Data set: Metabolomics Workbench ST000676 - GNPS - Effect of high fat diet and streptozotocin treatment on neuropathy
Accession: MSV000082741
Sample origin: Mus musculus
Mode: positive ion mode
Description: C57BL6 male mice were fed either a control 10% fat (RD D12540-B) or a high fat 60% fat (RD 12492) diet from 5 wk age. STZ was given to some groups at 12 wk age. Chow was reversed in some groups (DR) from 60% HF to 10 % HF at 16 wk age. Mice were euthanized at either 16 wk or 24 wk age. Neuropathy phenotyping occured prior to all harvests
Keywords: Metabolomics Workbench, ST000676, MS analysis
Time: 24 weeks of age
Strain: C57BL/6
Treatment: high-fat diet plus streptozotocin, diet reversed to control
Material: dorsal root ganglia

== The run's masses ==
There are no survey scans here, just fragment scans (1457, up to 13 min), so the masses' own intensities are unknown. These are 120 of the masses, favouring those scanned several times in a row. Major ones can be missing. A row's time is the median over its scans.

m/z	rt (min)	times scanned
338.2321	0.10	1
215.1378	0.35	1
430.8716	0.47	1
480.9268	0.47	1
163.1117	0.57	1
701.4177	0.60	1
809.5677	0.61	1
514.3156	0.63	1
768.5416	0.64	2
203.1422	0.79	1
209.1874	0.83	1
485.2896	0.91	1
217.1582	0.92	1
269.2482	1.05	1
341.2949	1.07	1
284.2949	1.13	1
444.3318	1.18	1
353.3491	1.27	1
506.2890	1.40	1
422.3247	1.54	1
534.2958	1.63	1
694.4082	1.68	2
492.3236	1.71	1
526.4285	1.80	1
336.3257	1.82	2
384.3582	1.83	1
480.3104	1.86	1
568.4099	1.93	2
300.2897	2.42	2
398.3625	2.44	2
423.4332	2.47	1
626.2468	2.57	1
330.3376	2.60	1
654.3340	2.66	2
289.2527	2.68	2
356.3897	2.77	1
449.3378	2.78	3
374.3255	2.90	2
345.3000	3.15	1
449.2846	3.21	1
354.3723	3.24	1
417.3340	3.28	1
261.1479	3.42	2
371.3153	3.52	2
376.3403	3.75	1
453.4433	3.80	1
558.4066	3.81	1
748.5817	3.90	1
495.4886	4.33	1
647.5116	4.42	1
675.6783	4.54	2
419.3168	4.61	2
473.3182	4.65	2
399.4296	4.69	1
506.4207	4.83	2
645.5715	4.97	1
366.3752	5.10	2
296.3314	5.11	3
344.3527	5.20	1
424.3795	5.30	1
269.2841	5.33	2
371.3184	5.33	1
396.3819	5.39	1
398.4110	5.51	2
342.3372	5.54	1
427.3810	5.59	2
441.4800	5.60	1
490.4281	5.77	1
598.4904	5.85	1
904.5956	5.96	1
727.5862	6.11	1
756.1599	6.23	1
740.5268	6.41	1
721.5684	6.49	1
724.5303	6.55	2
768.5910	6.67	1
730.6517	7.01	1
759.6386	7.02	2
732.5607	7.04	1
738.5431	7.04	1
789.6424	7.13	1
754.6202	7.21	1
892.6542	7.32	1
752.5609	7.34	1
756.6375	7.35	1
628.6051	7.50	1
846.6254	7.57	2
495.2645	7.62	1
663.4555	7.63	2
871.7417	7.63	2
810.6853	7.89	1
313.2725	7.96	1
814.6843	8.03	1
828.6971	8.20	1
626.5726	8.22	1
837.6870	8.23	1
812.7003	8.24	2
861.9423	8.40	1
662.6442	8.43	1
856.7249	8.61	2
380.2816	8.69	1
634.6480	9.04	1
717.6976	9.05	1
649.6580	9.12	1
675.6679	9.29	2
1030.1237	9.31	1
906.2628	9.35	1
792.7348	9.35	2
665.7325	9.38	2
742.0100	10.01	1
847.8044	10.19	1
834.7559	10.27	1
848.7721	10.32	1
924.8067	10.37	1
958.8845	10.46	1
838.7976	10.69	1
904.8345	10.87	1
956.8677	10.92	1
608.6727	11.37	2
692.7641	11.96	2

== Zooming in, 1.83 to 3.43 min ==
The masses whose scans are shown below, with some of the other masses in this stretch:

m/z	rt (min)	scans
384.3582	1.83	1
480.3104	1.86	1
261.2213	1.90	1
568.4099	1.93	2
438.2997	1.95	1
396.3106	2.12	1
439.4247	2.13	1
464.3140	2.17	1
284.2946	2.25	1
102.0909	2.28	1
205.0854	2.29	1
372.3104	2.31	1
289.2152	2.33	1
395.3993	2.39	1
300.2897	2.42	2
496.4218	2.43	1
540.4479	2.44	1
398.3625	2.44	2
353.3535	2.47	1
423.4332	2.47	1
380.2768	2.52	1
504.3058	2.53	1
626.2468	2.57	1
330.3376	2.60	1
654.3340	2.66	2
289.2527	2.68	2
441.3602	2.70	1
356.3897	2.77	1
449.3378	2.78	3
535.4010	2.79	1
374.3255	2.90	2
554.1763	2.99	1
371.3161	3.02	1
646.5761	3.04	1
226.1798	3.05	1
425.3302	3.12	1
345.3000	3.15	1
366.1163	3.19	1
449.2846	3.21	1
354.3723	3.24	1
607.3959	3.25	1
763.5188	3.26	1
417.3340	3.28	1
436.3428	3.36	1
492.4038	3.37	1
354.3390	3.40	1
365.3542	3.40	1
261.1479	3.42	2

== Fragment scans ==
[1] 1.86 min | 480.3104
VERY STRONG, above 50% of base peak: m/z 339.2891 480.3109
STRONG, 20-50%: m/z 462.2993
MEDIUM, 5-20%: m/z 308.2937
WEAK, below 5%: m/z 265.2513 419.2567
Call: Fragments are those of a lysophosphatidylethanolamine. Mass fits LPE 18:1, C23H46NO7P, as [M+H]+. Double-bond position and branching are not determined.
Fragment ions:
- 480.3109 precursor
- 462.2993 C23H45NO6P+
- 419.2567 C21H40O6P+
- 339.2891 C21H39O3+
- 308.2937 C20H38NO+

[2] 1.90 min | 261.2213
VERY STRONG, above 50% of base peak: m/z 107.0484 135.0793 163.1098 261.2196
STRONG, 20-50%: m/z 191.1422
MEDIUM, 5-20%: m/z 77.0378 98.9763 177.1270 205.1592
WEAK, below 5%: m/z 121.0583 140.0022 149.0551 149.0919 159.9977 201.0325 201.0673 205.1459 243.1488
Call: Ion formula C18H29O+; adduct and structure open.
Fragment ions:
- 261.2196 precursor
- 205.1592 C14H21O+
- 191.1422 C13H19O+
- 177.1270 C12H17O+
- 135.0793 C9H11O+
- 107.0484 C7H7O+
- 77.0378 C6H5+

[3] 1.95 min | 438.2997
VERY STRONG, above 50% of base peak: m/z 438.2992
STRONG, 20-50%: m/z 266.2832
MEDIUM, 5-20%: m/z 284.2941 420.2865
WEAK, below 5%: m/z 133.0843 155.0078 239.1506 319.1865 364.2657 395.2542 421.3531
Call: [M+H]+ of LPE O-16:1, C21H44NO6P.
Fragment ions:
- 438.2992 precursor
- 420.2865 C21H43NO5P+
- 395.2542 C19H40O6P+
- 284.2941 C18H38NO+
- 266.2832 C18H36N+

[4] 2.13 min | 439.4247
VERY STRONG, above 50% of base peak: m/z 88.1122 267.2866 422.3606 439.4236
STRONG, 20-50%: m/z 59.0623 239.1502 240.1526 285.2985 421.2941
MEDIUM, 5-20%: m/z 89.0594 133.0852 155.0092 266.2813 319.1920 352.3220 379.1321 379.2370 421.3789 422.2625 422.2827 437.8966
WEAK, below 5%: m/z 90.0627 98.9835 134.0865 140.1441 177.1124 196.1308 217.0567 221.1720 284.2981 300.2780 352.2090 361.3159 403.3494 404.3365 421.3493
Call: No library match. No formula scored well. Small ions: 89.0594 C4H9O2+, 88.1122 C5H14N+.

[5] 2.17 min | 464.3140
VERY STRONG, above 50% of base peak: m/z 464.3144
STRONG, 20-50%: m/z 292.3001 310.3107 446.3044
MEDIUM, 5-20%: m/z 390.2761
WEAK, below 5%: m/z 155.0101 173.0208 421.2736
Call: [M+H]+ of LPE O-18:2, C23H46NO6P.
Fragment ions:
- 464.3144 precursor
- 446.3044 C23H45NO5P+
- 390.2761 C20H41NO4P+
- 310.3107 C20H40NO+
- 292.3001 C20H38N+

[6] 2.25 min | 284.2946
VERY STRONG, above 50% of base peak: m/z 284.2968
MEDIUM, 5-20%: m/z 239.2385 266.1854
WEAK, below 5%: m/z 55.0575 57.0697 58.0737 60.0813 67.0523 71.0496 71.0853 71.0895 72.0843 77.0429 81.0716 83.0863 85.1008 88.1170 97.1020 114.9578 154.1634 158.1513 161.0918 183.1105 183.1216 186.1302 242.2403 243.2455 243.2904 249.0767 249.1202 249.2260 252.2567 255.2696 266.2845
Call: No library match. No formula scored well. Small ions: 97.1020 C7H13+, 85.1008 C6H13+, 83.0863 C6H11+, 71.0853 C5H11+, 71.0496 C4H7O+, 60.0813 C3H10N+, 57.0697 C4H9+.

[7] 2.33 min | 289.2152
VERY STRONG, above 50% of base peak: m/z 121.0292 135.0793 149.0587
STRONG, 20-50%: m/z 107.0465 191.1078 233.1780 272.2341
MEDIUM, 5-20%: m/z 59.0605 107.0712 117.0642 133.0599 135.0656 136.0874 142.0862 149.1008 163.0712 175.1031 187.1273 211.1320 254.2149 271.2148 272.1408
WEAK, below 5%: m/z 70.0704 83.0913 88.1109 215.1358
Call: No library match. No formula scored well. Small ions: 59.0605 C2H7N2+.

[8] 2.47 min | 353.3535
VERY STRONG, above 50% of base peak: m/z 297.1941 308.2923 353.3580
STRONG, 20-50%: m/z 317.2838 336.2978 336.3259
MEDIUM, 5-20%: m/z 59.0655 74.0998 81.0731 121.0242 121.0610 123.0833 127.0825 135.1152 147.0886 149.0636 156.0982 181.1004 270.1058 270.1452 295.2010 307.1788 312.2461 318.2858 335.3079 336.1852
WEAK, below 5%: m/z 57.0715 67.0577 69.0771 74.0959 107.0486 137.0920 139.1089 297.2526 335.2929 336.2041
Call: Tentative composition C22H45N2O+.

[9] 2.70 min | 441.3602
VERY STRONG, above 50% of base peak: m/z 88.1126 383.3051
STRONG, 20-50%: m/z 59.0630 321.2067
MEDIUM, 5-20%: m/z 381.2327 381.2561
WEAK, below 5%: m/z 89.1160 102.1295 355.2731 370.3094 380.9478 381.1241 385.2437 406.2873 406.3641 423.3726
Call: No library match. Formula candidates: C27H45N4O+ 0.09. Small ions: 88.1126 C5H14N+.

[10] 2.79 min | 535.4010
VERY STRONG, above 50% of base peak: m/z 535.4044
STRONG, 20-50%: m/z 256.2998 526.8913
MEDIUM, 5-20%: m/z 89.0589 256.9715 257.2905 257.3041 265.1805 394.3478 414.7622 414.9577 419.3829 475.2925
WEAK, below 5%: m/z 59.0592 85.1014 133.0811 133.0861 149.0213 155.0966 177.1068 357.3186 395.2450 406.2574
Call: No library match. No formula scored well. Small ions: 133.0861 C6H13O3+, 89.0589 C4H9O2+. Commonly read as 89.0589 (polyethylene glycol unit), though other structures fit.

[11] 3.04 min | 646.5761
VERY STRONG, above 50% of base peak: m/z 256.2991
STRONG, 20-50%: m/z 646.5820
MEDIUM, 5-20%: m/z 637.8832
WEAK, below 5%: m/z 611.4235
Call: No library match. Formula candidates: C41H76NO4+ 0.32.

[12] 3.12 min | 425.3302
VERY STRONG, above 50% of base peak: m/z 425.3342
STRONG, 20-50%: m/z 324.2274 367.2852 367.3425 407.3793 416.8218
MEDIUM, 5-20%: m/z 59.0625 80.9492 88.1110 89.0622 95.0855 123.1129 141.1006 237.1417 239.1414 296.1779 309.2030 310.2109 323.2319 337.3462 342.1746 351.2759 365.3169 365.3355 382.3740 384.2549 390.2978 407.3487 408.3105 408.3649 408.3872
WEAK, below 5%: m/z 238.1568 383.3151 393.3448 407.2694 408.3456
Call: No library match. No formula scored well. Small ions: 95.0855 C7H11+, 88.1110 C5H14N+.

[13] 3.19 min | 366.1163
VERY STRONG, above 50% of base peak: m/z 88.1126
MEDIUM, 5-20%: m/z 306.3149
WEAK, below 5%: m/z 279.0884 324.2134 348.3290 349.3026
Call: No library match. Formula candidates: C21H20NO3S+ 0.36. Small ions: 88.1126 C5H14N+.

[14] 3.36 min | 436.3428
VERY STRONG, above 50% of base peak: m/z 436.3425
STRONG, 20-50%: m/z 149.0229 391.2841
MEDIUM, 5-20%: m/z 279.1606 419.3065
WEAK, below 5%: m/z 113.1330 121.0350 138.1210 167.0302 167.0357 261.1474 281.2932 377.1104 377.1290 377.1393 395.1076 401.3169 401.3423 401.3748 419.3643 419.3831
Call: Tentative composition C26H46NO4+. This scan alone may not settle the call.
Structure candidates for C26H42O4 [M+NH4]+, most likely first:
- 8% Dinonyl phthalate, CCCCCCCCCOC(=O)c1ccccc1C(=O)OCCCCCCCCC
- 4% Octyl decyl phthalate, CCCCCCCCCCOC(=O)c1ccccc1C(=O)OCCCCCCCC
- 3% 2-octadecoxycarbonylbenzoic acid, CCCCCCCCCCCCCCCCCCOC(=O)c1ccccc1C(=O)O
- 85% something else
Fragment ions:
- 436.3425 precursor
- 391.2841 C24H39O4+
- 149.0229 C8H5O3+
- 113.1330 C8H17+

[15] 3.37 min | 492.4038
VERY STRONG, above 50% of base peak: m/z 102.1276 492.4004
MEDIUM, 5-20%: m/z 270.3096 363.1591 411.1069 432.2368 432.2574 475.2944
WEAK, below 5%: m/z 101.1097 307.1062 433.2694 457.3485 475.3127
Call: Tentative composition C30H54NO4+. This scan alone may not settle the call.

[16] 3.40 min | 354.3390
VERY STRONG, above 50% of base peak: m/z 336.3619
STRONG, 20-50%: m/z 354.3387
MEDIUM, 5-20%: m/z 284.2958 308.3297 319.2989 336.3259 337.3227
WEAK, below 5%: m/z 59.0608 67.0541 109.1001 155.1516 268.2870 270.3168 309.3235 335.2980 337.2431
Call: Tentative composition C22H44NO2+. This scan alone may not settle the call.

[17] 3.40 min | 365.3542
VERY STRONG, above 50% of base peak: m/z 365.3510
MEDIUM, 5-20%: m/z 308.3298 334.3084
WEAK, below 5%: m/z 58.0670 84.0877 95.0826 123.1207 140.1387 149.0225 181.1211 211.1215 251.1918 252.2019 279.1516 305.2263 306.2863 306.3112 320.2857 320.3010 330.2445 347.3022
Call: Ion formula C23H45N2O+; adduct and structure open. This scan alone may not settle the call.
Fragment ions:
- 365.3510 precursor
- 334.3084 C22H40NO+
- 308.3298 C21H42N+

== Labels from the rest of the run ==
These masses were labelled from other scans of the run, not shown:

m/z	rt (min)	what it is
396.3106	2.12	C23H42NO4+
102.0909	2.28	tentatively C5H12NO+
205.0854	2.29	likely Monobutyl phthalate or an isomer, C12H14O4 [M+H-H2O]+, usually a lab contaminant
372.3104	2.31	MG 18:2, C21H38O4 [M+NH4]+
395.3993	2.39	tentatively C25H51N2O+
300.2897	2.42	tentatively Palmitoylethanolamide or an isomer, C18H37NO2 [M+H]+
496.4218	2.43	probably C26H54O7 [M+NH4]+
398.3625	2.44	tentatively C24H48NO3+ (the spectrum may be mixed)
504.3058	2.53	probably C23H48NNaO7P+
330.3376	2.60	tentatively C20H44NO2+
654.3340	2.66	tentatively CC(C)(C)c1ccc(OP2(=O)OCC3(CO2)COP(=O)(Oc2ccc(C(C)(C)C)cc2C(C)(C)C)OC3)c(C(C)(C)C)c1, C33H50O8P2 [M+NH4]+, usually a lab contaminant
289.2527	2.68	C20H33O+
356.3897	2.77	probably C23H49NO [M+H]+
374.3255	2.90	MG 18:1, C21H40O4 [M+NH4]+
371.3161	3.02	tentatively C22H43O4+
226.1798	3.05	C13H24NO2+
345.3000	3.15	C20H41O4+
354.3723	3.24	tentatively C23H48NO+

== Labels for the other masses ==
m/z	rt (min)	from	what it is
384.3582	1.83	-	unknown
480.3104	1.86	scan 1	LPE 18:1, C23H46NO7P [M+H]+
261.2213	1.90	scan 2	C18H29O+
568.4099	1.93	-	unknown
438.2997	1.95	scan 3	LPE O-16:1, C21H44NO6P [M+H]+
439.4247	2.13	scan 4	unknown
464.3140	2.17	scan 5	LPE O-18:2, C23H46NO6P [M+H]+
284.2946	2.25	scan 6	unknown
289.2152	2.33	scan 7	unknown
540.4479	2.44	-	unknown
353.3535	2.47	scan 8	tentatively C22H45N2O+
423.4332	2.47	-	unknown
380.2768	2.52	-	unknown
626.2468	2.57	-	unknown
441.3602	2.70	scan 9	unknown
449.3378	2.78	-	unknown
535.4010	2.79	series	likely a PEG-type polymer or detergent, one of a series with steps of C2H4O
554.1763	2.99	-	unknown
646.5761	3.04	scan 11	unknown
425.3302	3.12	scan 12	unknown
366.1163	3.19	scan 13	unknown
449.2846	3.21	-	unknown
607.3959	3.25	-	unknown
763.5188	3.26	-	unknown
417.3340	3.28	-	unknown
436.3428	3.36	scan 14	tentatively C26H46NO4+
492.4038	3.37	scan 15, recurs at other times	tentatively C30H54NO4+ (perhaps background, or a peak's tail)
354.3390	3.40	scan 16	tentatively C22H44NO2+
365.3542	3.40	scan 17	probably C23H45N2O+
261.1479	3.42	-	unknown